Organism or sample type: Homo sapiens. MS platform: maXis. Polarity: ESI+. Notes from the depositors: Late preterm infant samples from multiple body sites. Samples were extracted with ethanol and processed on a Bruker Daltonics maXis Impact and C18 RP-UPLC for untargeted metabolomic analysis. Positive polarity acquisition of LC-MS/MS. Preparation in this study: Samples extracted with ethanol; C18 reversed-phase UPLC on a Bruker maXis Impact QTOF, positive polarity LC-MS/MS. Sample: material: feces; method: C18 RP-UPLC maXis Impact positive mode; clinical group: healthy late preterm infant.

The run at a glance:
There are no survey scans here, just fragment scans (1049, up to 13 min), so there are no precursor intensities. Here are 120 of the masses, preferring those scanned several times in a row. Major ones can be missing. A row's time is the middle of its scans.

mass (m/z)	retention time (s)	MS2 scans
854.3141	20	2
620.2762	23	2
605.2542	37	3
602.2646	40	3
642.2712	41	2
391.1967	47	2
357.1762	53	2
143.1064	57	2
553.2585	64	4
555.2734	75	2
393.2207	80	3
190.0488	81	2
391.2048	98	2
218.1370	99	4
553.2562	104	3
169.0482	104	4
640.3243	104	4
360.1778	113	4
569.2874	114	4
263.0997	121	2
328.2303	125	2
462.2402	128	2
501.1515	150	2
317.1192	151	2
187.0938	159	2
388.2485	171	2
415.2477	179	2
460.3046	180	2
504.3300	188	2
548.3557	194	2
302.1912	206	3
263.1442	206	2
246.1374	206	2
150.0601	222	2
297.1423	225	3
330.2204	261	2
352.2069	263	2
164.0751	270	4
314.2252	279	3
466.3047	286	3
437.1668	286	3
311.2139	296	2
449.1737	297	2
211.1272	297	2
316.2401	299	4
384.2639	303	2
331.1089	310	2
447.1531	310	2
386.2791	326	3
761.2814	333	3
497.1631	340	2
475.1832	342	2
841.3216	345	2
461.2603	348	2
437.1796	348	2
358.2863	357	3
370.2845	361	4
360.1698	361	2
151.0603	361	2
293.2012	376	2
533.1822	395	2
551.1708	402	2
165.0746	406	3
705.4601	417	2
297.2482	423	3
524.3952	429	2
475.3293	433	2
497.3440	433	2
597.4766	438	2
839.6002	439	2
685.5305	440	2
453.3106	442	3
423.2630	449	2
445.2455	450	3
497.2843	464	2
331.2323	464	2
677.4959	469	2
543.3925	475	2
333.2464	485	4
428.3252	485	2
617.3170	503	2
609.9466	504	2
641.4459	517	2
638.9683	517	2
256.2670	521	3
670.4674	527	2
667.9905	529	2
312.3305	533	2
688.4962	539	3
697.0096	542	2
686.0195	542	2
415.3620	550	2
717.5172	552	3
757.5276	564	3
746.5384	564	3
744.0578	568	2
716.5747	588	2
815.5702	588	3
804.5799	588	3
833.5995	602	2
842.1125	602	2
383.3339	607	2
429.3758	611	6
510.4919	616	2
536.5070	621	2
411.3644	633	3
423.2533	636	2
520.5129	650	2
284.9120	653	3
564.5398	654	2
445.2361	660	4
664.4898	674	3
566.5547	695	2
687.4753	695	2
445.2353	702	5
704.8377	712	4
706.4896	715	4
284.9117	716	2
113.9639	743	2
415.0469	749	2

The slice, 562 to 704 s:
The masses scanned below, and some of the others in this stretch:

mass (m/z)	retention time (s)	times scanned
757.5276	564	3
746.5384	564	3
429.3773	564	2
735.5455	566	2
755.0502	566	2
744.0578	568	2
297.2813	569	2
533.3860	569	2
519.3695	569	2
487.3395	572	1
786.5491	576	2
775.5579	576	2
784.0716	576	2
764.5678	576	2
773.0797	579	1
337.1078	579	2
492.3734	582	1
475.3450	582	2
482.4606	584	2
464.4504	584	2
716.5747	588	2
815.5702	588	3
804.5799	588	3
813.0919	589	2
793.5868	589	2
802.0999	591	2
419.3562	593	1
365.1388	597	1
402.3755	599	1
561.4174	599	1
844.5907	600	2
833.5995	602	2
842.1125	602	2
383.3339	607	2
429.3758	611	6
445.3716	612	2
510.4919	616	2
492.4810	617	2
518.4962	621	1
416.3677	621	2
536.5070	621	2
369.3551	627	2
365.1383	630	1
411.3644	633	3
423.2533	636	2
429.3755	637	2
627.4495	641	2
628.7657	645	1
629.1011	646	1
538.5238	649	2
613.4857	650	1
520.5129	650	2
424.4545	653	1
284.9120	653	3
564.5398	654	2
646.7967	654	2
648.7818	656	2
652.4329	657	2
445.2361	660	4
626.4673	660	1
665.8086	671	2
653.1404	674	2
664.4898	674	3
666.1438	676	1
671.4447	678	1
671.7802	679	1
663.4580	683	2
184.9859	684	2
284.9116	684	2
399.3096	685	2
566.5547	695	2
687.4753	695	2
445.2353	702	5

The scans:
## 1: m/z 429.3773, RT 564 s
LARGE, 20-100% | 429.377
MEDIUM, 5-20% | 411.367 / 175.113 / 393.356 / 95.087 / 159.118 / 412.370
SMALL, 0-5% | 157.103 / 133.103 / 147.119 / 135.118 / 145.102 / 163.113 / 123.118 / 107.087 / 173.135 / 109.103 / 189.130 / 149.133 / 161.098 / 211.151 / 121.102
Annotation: Tentatively CCC(CCC(C)C1CCC2C3C(=O)C=C4CC(O)CCC4(C)C3CCC12C)C(C)C or a related isomer (C29H48O2, [M+H]+). Likely class: Steroids and steroid derivatives.
Chance of each structure for C29H48O2 [M+H]+:
  CCC(CCC(C)C1CCC2C3C(=O)C=C4CC(O)CCC4(C)C3CCC12C)C(C)C (35%)
  CCC(CCC(C)C1CCC2C3C(C=O)=C4CC(O)CCC4(C)C3CCC12C)C(C)C (7%)
  Stigmastane-3,6-dione, CCC(CCC(C)C1CCC2C3CC(=O)C4CC(=O)CCC4(C)C3CCC12C)C(C)C (5%)
  none of these (53%)
Peaks:
  429.377 C29H49O2+ precursor
  411.367 C29H47O+
  393.356 C29H45+
  211.151 C16H19+
  189.130 C13H17O+
  175.113 C12H15O+
  173.135 C13H17+
  163.113 C11H15O+
  161.098 C11H13O+
  159.118 C12H15+
  157.103 C12H13+
  149.133 C11H17+
  147.119 C11H15+
  145.102 C11H13+
  135.118 C10H15+
  133.103 C10H13+
  123.118 C9H15+
  121.102 C9H13+
  109.103 C8H13+
  107.087 C8H11+
  95.087 C7H11+

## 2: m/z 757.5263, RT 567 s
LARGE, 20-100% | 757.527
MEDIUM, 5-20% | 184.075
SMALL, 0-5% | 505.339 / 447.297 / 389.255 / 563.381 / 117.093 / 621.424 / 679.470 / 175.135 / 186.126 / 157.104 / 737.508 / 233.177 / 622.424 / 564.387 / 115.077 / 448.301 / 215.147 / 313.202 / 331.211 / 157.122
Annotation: Ion formula probably C42H75N2NaO6P+. Another ion of the same compound would help confirm this.
Peaks:
  757.527 C42H75N2NaO6P+ precursor
  186.126 C11H17NNa+
  157.122 C9H17O2+
  117.093 C6H13O2+
  115.077 C6H11O2+

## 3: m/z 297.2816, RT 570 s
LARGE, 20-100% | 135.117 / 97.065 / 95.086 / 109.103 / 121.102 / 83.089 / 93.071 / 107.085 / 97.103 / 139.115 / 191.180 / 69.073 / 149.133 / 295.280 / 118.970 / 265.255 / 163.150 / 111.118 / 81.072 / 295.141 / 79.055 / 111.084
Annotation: A weak lead: FA 18:1 methyl ester, C19H36O2, [M+H]+. This scan alone may not settle the call.
Peaks:
  265.255 C18H33O+
  163.150 C12H19+
  149.133 C11H17+
  135.117 C10H15+
  121.102 C9H13+
  111.118 C8H15+
  109.103 C8H13+
  107.085 C8H11+
  97.103 C7H13+
  97.065 C6H9O+
  95.086 C7H11+
  93.071 C7H9+
  81.072 C6H9+
  79.055 C6H7+

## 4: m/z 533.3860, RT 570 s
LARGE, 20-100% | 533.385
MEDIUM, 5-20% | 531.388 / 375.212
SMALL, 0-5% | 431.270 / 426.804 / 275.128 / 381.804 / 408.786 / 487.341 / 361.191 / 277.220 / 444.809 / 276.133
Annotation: Ion formula probably C30H54NaO6+. Another ion of the same compound would help confirm this.

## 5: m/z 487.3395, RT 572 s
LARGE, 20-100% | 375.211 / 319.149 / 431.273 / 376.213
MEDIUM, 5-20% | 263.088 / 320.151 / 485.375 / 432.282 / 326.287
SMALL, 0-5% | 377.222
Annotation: C30H48O3P+; most likely C30H47O3P as [M+H]+. No structure assigned. Likely class: Benzene and substituted derivatives.
Chance of each structure for C30H47O3P [M+H]+:
  CCP(=O)(Oc1ccc(C(C)(C)C)cc1C(C)(C)C)Oc1ccc(C(C)(C)C)cc1C(C)(C)C (in silico) (13%)
  bis(2,4-ditert-butylphenyl) ethyl phosphite, CCOP(Oc1ccc(C(C)(C)C)cc1C(C)(C)C)Oc1ccc(C(C)(C)C)cc1C(C)(C)C (6%)
  bis(2,4-ditert-butyl-6-methylphenyl) hydrogen phosphite, Cc1cc(C(C)(C)C)cc(C(C)(C)C)c1OP(O)Oc1c(C)cc(C(C)(C)C)cc1C(C)(C)C (4%)
  none of these (77%)
Peaks:
  431.273 C26H40O3P+
  375.211 C22H32O3P+
  319.149 C18H24O3P+

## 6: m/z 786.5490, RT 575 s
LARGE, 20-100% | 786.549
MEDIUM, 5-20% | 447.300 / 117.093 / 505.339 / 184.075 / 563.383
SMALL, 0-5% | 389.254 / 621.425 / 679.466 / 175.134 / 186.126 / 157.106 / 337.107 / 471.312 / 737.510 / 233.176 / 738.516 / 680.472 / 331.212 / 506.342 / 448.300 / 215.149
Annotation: A weak lead: PC O-36:6, C44H78NO7P, [M+Na]+. Another ion of the same compound would help confirm this.
Peaks:
  786.549 C44H78NNaO7P+ precursor
  738.516 C43H74NNaO5P+
  233.176 C12H25O4+
  186.126 C11H17NNa+
  175.134 C9H19O3+
  117.093 C6H13O2+

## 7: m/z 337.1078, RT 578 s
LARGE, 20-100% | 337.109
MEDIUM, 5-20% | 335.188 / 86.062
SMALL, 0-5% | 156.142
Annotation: Ion formula probably C18H18NaO5+. This scan alone may not settle the call.

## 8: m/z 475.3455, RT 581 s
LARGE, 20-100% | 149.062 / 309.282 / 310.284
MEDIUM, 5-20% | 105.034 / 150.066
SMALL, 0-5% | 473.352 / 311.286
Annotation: Tentatively 2-[2-[(Z)-octadec-9-enoyl]oxyethoxy]ethyl benzoate, CCCCCCCCC=CCCCCCCCC(=O)OCCOCCOC(=O)c1ccccc1 or a related isomer (C29H46O5, [M+H]+).
Peaks:
  309.282 C20H37O2+
  149.062 C9H9O2+
  105.034 C7H5O+

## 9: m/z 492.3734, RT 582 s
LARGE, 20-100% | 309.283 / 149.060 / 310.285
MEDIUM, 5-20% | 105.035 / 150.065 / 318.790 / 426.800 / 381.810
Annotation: Comes out with scan 8, and together they fit one molecule, C29H46O5, as [M+H]+ there and [M+NH4]+ here. Tentatively 2-[2-[(Z)-octadec-9-enoyl]oxyethoxy]ethyl benzoate, CCCCCCCCC=CCCCCCCCC(=O)OCCOCCOC(=O)c1ccccc1 or a related isomer (C29H46O5, [M+NH4]+). Likely class: Benzene and substituted derivatives.
Peaks:
  309.283 C20H37O2+
  149.060 C9H9O2+
  105.035 C7H5O+

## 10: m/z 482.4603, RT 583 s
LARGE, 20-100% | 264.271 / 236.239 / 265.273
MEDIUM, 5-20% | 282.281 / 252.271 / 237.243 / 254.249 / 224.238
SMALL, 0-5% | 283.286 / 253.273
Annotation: Probably Cer 30:1;O2, C30H59NO3, as [M+H]+.
Peaks:
  282.281 C18H36NO+
  264.271 C18H34N+
  254.249 C16H32NO+
  252.271 C17H34N+
  236.239 C16H30N+
  224.238 C15H30N+

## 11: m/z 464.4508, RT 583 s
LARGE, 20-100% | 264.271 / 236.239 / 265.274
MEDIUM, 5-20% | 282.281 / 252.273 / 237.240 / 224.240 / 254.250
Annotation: Elutes with scan 10, and the two masses fit one molecule, C30H59NO3, as [M+H]+ there and [M+H-H2O]+ here. A weak lead: Cer 30:1;O2, C30H59NO3, [M+H-H2O]+.
Peaks:
  282.281 C18H36NO+
  264.271 C18H34N+
  254.250 C16H32NO+
  252.273 C17H34N+
  236.239 C16H30N+
  224.240 C15H30N+

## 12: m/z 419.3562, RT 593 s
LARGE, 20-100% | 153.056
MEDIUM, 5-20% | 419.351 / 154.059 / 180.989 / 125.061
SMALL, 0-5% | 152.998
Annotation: C27H47O3+; most likely C27H46O3 as [M+H]+. No structure assigned.
Chance of each structure for C27H46O3 [M+H]+:
  CCCCCCCCCCCCCCCCCCCCC1=CC(=O)C=C(OC)C1=O (in silico) (8%)
  COc1c(O)cc(O)cc1CCC(C)CCCC(C)CCCC(C)CCC=C(C)C (4%)
  none of these (88%)
Peaks:
  419.351 C27H47O3+ precursor
  153.056 C8H9O3+
  125.061 C7H9O2+

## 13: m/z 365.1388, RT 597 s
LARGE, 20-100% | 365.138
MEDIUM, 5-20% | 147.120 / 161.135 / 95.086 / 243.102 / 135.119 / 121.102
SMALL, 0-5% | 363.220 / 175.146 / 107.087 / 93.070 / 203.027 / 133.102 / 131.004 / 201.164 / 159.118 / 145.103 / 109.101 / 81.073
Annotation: Ion formula probably C20H22NaO5+.
Chance of each structure for C20H22O5 [M+Na]+:
  Di(propylene glycol) dibenzoate, CC(COCC(C)OC(=O)c1ccccc1)OC(=O)c1ccccc1 (14%)
  (5-benzoyloxy-3-hydroxy-3-methylpentyl) benzoate, CC(O)(CCOC(=O)c1ccccc1)CCOC(=O)c1ccccc1 (4%)
  none of these (82%)
Peaks:
  365.138 C20H22NaO5+ precursor
  161.135 C12H17+
  159.118 C12H15+
  145.103 C11H13+
  133.102 C10H13+
  121.102 C9H13+
  107.087 C8H11+
  95.086 C7H11+
  93.070 C7H9+

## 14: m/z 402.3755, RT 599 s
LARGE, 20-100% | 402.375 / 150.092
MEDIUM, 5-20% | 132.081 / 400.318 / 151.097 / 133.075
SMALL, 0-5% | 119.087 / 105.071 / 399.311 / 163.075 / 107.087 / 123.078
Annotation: C27H48NO+; most likely C27H47NO as [M+H]+. No structure assigned. This scan alone may not settle the call.
Chance of each structure for C27H47NO [M+H]+:
  N-octadecyl-3-phenylpropanamide, CCCCCCCCCCCCCCCCCCNC(=O)CCc1ccccc1 (11%)
  CCCCCCCCCCCCCCCCCCNC(=O)c1ccc(CC)cc1 (in silico) (7%)
  none of these (82%)
Peaks:
  402.375 C27H48NO+ precursor
  150.092 C9H12NO+
  132.081 C9H10N+
  119.087 C9H11+
  105.071 C8H9+

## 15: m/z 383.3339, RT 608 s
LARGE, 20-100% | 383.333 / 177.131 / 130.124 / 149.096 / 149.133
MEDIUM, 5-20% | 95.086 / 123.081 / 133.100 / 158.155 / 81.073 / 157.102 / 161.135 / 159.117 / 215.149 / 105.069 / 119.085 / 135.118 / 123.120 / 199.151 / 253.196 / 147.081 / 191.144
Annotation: C27H43O+; most likely C27H42O as [M+H]+. No structure assigned. Likely class: Steroids and steroid derivatives. This scan alone may not settle the call.
Chance of each structure:
  alfacalcidol, C=C1C(=CC=C2CCCC3(C)C2CCC3C(C)CCCC(C)C)CC(O)CC1O as [M+H-H2O]+ (13%)
  7alpha,25-dihydroxycholesterol, CC(CCCC(C)(C)O)C1CCC2C3C(O)C=C4CC(O)CCC4(C)C3CCC12C as [M+H-2H2O]+ (12%)
  cholest-5-ene-3beta,7alpha,26-triol, CC(CO)CCCC(C)C1CCC2C3C(O)C=C4CC(O)CCC4(C)C3CCC12C as [M+H-2H2O]+ (9%)
  4beta,7alpha-dihydroxycholesterol, CC(C)CCCC(C)C1CCC2C3C(O)C=C4C(O)C(O)CCC4(C)C3CCC12C as [M+H-2H2O]+ (5%)
  7-Oxocholesterol, CC(C)CCCC(C)C1CCC2C3C(=O)C=C4CC(O)CCC4(C)C3CCC12C as [M+H-H2O]+ (4%)
  none of these (57%)
Peaks:
  383.333 C27H43O+ precursor
  253.196 C19H25+
  199.151 C15H19+
  191.144 C13H19O+
  161.135 C12H17+
  159.117 C12H15+
  157.102 C12H13+
  149.133 C11H17+
  149.096 C10H13O+
  147.081 C10H11O+
  135.118 C10H15+
  133.100 C10H13+
  123.081 C8H11O+
  119.085 C9H11+
  105.069 C8H9+
  95.086 C7H11+

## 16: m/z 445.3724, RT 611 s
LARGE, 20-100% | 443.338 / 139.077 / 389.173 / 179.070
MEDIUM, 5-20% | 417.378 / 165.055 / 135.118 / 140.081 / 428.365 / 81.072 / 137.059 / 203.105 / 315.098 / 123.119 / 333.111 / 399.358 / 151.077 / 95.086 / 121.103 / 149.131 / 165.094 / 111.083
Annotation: Ion formula probably C29H49O3+. This scan alone may not settle the call.

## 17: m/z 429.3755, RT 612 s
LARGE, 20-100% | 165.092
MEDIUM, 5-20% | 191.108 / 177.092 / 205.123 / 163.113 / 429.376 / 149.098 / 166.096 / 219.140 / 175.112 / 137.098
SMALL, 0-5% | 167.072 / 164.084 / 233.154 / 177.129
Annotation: C29H49O2+; most likely C29H48O2 as [M+H]+. No structure assigned. This scan alone may not settle the call.
Chance of each structure for C29H48O2 [M+H]+:
  Cc1c(C)c2c(c(C)c1O)CCC(C)(C=CCC(C)CCCC(C)CCCC(C)C)O2 (15%)
  Cc1c(C)c2c(c(C)c1O)CCC(C)(CCCC(C)CCCC(C)CCC1CC1C)O2 (4%)
  C=C(C)C(CCC(C)CCCC(C)C)CCC1(C)CCc2c(C)c(O)c(C)c(C)c2O1 (4%)
  CCCCCCCCCCCCCC=CCC1(C)CCc2c(C)c(O)c(C)c(C)c2O1 (3%)
  none of these (74%)
Peaks:
  429.376 C29H49O2+ precursor
  219.140 C14H19O2+
  205.123 C13H17O2+
  191.108 C12H15O2+
  177.092 C11H13O2+
  175.112 C12H15O+
  165.092 C10H13O2+
  163.113 C11H15O+
  149.098 C10H13O+
  137.098 C9H13O+

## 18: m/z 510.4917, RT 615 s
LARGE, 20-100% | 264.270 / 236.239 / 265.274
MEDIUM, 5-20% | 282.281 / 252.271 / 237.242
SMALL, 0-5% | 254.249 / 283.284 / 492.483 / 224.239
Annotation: A weak lead: Cer 32:1;O2, C32H63NO3, [M+H]+.
Peaks:
  282.281 C18H36NO+
  264.270 C18H34N+
  254.249 C16H32NO+
  252.271 C17H34N+
  236.239 C16H30N+

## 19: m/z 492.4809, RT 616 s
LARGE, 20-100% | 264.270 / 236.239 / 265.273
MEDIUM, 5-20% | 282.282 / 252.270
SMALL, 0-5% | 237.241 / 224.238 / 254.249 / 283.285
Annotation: Appears at about the same time as scan 18, and together they fit one molecule, C32H63NO3, as [M+H]+ there and [M+H-H2O]+ here. A weak lead: Cer 32:1;O2, C32H63NO3, [M+H-H2O]+.
Peaks:
  282.282 C18H36NO+
  264.270 C18H34N+
  252.270 C17H34N+
  236.239 C16H30N+

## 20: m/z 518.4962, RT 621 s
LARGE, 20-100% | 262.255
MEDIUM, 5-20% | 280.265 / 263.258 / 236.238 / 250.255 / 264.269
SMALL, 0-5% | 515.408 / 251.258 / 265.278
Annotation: A weak lead: Cer 34:2;O2, C34H65NO3, [M+H-H2O]+. This scan alone may not settle the call.
Peaks:
  280.265 C18H34NO+
  264.269 C18H34N+
  262.255 C18H32N+
  250.255 C17H32N+
  236.238 C16H30N+

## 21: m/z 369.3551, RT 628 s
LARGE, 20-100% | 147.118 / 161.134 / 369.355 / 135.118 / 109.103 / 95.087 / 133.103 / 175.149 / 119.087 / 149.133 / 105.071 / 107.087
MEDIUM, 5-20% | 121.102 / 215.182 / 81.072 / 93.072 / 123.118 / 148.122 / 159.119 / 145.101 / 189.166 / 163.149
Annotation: C27H45+; most likely C27H48O2 as [M+H-2H2O]+. No structure assigned. This scan alone may not settle the call.
Chance of each structure for C27H48O2 [M+H-2H2O]+:
  5-beta-cholestan-3-beta,6-beta-diol, CC(C)CCCC(C)C1CCC2C3CC(O)C4CC(O)CCC4(C)C3CCC12C (10%)
  CC(C)CCCC(C)C1CCC2C3CCC4CC(O)CC(O)C4(C)C3CCC12C (5%)
  5beta-cholestane-3alpha,7alpha-diol, CC(C)CCCC(C)C1CCC2C3C(O)CC4CC(O)CCC4(C)C3CCC12C (4%)
  5alpha-Hydroxycholesterol, CC(C)CCCC(C)C1CCC2C3CCC4(O)CC(O)CCC4(C)C3CCC12C (4%)
  none of these (77%)
Peaks:
  369.355 C27H45+ precursor
  215.182 C16H23+
  189.166 C14H21+
  175.149 C13H19+
  163.149 C12H19+
  161.134 C12H17+
  159.119 C12H15+
  149.133 C11H17+
  147.118 C11H15+
  145.101 C11H13+
  135.118 C10H15+
  133.103 C10H13+
  123.118 C9H15+
  121.102 C9H13+
  119.087 C9H11+
  109.103 C8H13+
  107.087 C8H11+
  105.071 C8H9+
  95.087 C7H11+
  93.072 C7H9+
  81.072 C6H9+

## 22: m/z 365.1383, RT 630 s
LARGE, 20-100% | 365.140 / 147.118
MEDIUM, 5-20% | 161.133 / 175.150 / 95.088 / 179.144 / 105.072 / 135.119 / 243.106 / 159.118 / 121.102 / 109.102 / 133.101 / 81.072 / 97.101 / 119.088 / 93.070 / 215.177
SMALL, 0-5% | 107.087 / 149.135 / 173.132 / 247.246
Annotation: Ion formula probably C20H22NaO5+. This scan alone may not settle the call.
Peaks:
  365.140 C20H22NaO5+ precursor
  179.144 C12H19O+
  175.150 C13H19+
  161.133 C12H17+
  159.118 C12H15+
  149.135 C11H17+
  147.118 C11H15+
  133.101 C10H13+
  121.102 C9H13+
  109.102 C8H13+
  107.087 C8H11+
  105.072 C8H9+
  97.101 C7H13+
  95.088 C7H11+
  93.070 C7H9+

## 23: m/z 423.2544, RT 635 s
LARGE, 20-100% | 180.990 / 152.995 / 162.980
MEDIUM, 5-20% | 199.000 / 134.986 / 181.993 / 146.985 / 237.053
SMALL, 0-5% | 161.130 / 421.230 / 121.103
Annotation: [M+H]+ of C20H39O7P; best candidate, uncertain: dibutyl 2-dibutoxyphosphorylbutanedioate, CCCCOC(=O)CC(C(=O)OCCCC)P(=O)(OCCCC)OCCCC. This scan alone may not settle the call.
Chance of each structure for C20H39O7P [M+H]+:
  dibutyl 2-dibutoxyphosphorylbutanedioate, CCCCOC(=O)CC(C(=O)OCCCC)P(=O)(OCCCC)OCCCC (52%)
  none of these (48%)
Peaks:
  237.053 C8H14O6P+
  199.000 C4H8O7P+
  180.990 C4H6O6P+
  162.980 C4H4O5P+
  152.995 C3H6O5P+
  146.985 C4H4O4P+
  134.986 C3H4O4P+

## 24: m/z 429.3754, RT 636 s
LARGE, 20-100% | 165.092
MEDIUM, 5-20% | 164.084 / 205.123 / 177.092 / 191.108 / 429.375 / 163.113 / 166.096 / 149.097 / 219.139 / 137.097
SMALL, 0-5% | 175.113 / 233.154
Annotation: C29H49O2+; most likely C29H48O2 as [M+H]+. No structure assigned. Likely class: Prenol lipids.
Peaks:
  429.375 C29H49O2+ precursor
  219.139 C14H19O2+
  205.123 C13H17O2+
  191.108 C12H15O2+
  177.092 C11H13O2+
  165.092 C10H13O2+
  163.113 C11H15O+
  149.097 C10H13O+
  137.097 C9H13O+

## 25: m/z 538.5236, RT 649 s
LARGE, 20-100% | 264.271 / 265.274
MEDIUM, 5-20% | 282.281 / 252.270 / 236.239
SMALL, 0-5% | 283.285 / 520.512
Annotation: A weak lead: Cer 34:1;O2, C34H67NO3, [M+H]+. This scan alone may not settle the call.
Peaks:
  282.281 C18H36NO+
  264.271 C18H34N+
  252.270 C17H34N+
  236.239 C16H30N+

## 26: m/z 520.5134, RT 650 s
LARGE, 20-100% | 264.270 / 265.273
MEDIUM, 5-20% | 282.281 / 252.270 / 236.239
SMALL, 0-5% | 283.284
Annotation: Elutes with scan 25, and together they fit one molecule, C34H67NO3, as [M+H]+ there and [M+H-H2O]+ here. Probably Cer 34:1;O2, C34H67NO3, as [M+H-H2O]+.
Peaks:
  282.281 C18H36NO+
  264.270 C18H34N+
  252.270 C17H34N+
  236.239 C16H30N+

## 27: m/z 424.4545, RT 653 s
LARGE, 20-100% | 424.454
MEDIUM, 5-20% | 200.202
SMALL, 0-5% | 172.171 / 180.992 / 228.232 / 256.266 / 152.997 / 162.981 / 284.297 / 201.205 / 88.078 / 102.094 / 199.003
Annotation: C28H58NO+; most likely C28H57NO as [M+H]+. No structure assigned. Likely class: Fatty Acyls. This scan alone may not settle the call.
Chance of each structure for C28H57NO [M+H]+:
  N-hexadecyldodecanamide, CCCCCCCCCCCCCCCCNC(=O)CCCCCCCCCCC (41%)
  N-dodecylhexadecanamide, CCCCCCCCCCCCCCCC(=O)NCCCCCCCCCCCC (13%)
  N-octadecyldecanamide, CCCCCCCCCCCCCCCCCCNC(=O)CCCCCCCCC (7%)
  N-octylicosanamide, CCCCCCCCCCCCCCCCCCCC(=O)NCCCCCCCC (4%)
  N-tetradecyltetradecanamide, CCCCCCCCCCCCCCNC(=O)CCCCCCCCCCCCC (3%)
  none of these (32%)
Peaks:
  424.454 C28H58NO+ precursor
  284.297 C18H38NO+
  256.266 C16H34NO+
  228.232 C14H30NO+
  200.202 C12H26NO+
  172.171 C10H22NO+
  102.094 C5H12NO+
  88.078 C4H10NO+

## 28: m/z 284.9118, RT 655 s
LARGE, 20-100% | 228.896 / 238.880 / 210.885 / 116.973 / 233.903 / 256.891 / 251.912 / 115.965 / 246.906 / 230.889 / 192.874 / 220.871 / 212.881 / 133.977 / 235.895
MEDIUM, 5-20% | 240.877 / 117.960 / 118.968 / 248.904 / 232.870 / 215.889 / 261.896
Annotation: Reads as inorganic or metal-containing ion.

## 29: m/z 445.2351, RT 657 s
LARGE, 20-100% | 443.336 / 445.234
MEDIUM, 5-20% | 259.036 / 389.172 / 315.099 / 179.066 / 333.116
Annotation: Ion formula probably C20H39NaO7P+. This scan alone may not settle the call. Much of the strong signal is not assigned to this ion.

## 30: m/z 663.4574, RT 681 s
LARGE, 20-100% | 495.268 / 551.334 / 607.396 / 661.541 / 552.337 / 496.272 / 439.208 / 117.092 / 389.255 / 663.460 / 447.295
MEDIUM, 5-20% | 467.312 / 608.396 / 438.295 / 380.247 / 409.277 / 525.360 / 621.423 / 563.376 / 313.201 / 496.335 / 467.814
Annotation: [M+H]+ of C42H63O4P, probably Tris(2,4-di-tert-butylphenyl)phosphate, CC(C)(C)c1ccc(OP(=O)(Oc2ccc(C(C)(C)C)cc2C(C)(C)C)Oc2ccc(C(C)(C)C)cc2C(C)(C)C)c(C(C)(C)C)c1.
Chance of each structure for C42H63O4P [M+H]+:
  Tris(2,4-di-tert-butylphenyl)phosphate, CC(C)(C)c1ccc(OP(=O)(Oc2ccc(C(C)(C)C)cc2C(C)(C)C)Oc2ccc(C(C)(C)C)cc2C(C)(C)C)c(C(C)(C)C)c1 (78%)
  none of these (22%)
Peaks:
  663.460 C42H64O4P+ precursor
  607.396 C38H56O4P+
  551.334 C34H48O4P+
  495.268 C30H40O4P+
  439.208 C26H32O4P+

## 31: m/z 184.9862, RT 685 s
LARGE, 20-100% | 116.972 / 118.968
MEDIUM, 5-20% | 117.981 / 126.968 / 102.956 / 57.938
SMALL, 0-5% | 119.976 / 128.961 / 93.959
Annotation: Reads as inorganic or metal-containing ion.

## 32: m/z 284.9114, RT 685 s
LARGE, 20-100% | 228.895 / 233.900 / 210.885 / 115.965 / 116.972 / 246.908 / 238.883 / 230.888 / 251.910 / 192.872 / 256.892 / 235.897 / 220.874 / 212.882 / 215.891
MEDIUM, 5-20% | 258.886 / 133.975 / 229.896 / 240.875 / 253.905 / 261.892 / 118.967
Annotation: Reads as inorganic or metal-containing ion.

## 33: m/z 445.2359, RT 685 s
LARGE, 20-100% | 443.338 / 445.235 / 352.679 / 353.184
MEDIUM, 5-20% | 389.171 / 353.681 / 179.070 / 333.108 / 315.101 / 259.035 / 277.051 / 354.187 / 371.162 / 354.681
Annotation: Ion formula probably C20H39NaO7P+. This scan alone may not settle the call. Much of the strong signal is not assigned to this ion.

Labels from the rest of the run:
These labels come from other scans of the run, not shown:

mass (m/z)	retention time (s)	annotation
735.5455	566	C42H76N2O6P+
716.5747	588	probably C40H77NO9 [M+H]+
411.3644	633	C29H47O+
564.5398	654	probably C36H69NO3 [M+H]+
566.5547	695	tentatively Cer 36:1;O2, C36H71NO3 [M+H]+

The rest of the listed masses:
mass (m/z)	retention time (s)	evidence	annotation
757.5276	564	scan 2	tentatively C42H75N2NaO6P+
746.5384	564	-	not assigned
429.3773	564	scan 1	tentatively CCC(CCC(C)C1CCC2C3C(=O)C=C4CC(O)CCC4(C)C3CCC12C)C(C)C or an isomer, C29H48O2 [M+H]+
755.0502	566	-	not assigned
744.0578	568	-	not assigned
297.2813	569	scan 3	tentatively FA 18:1 methyl ester, C19H36O2 [M+H]+
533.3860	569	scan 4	tentatively C30H54NaO6+
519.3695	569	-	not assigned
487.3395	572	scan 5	probably C30H47O3P [M+H]+
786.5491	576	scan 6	tentatively PC O-36:6, C44H78NO7P [M+Na]+
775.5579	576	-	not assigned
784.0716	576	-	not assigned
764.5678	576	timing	probably [M+H]+ of the molecule that gives 786.5491 (tentatively PC O-36:6)
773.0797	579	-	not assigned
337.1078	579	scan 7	tentatively C18H18NaO5+
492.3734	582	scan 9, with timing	probably [M+NH4]+ of the molecule that gives 475.3450 (C29H46O5), usually a lab contaminant
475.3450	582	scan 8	tentatively 2-[2-[(Z)-octadec-9-enoyl]oxyethoxy]ethyl benzoate or an isomer, C29H46O5 [M+H]+, usually a lab contaminant
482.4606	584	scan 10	likely Cer 30:1;O2, C30H59NO3 [M+H]+
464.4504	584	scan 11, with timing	probably [M+H-H2O]+ of the molecule that gives 482.4606 (likely Cer 30:1;O2)
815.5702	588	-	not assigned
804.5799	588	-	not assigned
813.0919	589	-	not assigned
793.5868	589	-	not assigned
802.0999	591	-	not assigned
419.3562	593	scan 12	probably C27H46O3 [M+H]+
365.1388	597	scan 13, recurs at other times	tentatively C20H22NaO5+ (perhaps background, or a peak's tail)
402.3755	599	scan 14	probably C27H47NO [M+H]+
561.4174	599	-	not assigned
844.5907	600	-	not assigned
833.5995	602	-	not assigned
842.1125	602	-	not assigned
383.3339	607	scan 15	probably C27H42O [M+H]+
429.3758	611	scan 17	probably C29H48O2 [M+H]+
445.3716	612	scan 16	tentatively C29H49O3+
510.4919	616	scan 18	tentatively Cer 32:1;O2, C32H63NO3 [M+H]+
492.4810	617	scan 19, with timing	probably [M+H-H2O]+ of the molecule that gives 510.4919 (tentatively Cer 32:1;O2)
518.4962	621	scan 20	tentatively Cer 34:2;O2, C34H65NO3 [M+H-H2O]+
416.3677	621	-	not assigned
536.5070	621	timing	probably [M+H]+ of the molecule that gives 518.4962 (tentatively Cer 34:2;O2)
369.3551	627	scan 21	probably C27H48O2 [M+H-2H2O]+
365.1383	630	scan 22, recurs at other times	tentatively C20H22NaO5+ (perhaps background, or a peak's tail)
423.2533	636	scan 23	tentatively dibutyl 2-dibutoxyphosphorylbutanedioate, C20H39O7P [M+H]+, usually a lab contaminant
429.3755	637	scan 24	probably C29H48O2 [M+H]+
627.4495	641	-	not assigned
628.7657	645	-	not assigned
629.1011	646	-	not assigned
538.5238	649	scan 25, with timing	probably [M+H]+ of the molecule that gives 520.5129 (likely Cer 34:1;O2)
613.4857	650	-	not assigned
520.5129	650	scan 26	likely Cer 34:1;O2, C34H67NO3 [M+H-H2O]+
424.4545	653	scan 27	probably C28H57NO [M+H]+
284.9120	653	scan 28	probably an inorganic or metal-containing ion
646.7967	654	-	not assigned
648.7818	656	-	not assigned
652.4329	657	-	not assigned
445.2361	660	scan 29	tentatively C20H39NaO7P+ (the spectrum may be mixed)
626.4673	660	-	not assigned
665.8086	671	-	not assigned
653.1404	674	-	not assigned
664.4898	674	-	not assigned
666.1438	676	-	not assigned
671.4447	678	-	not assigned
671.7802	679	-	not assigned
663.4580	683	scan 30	likely Tris(2,4-di-tert-butylphenyl)phosphate, C42H63O4P [M+H]+, usually a lab contaminant
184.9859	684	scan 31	probably an inorganic or metal-containing ion
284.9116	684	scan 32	probably an inorganic or metal-containing ion
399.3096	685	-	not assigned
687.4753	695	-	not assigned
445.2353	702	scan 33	tentatively C20H39NaO7P+ (the spectrum may be mixed)

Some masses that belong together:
- At 576 s, 2 masses probably come from one molecule, tentatively PC O-36:6 (C44H78NO7P): 786.5491 [M+Na]+ and 764.5678 [M+H]+.
- At 582 s, 2 masses probably come from one molecule, tentatively 2-[2-[(Z)-octadec-9-enoyl]oxyethoxy]ethyl benzoate or an isomer (C29H46O5), usually a lab contaminant: 475.3450 [M+H]+ and 492.3734 [M+NH4]+.
- At 584 s, 2 masses probably come from one molecule, likely Cer 30:1;O2 (C30H59NO3): 482.4606 [M+H]+ and 464.4504 [M+H-H2O]+.
- At 616 s, 2 masses probably come from one molecule, tentatively Cer 32:1;O2 (C32H63NO3): 510.4919 [M+H]+ and 492.4810 [M+H-H2O]+.
- At 621 s, 2 masses probably come from one molecule, tentatively Cer 34:2;O2 (C34H65NO3): 518.4962 [M+H-H2O]+ and 536.5070 [M+H]+.
- At 650 s, 2 masses probably come from one molecule, likely Cer 34:1;O2 (C34H67NO3): 520.5129 [M+H-H2O]+ and 538.5238 [M+H]+.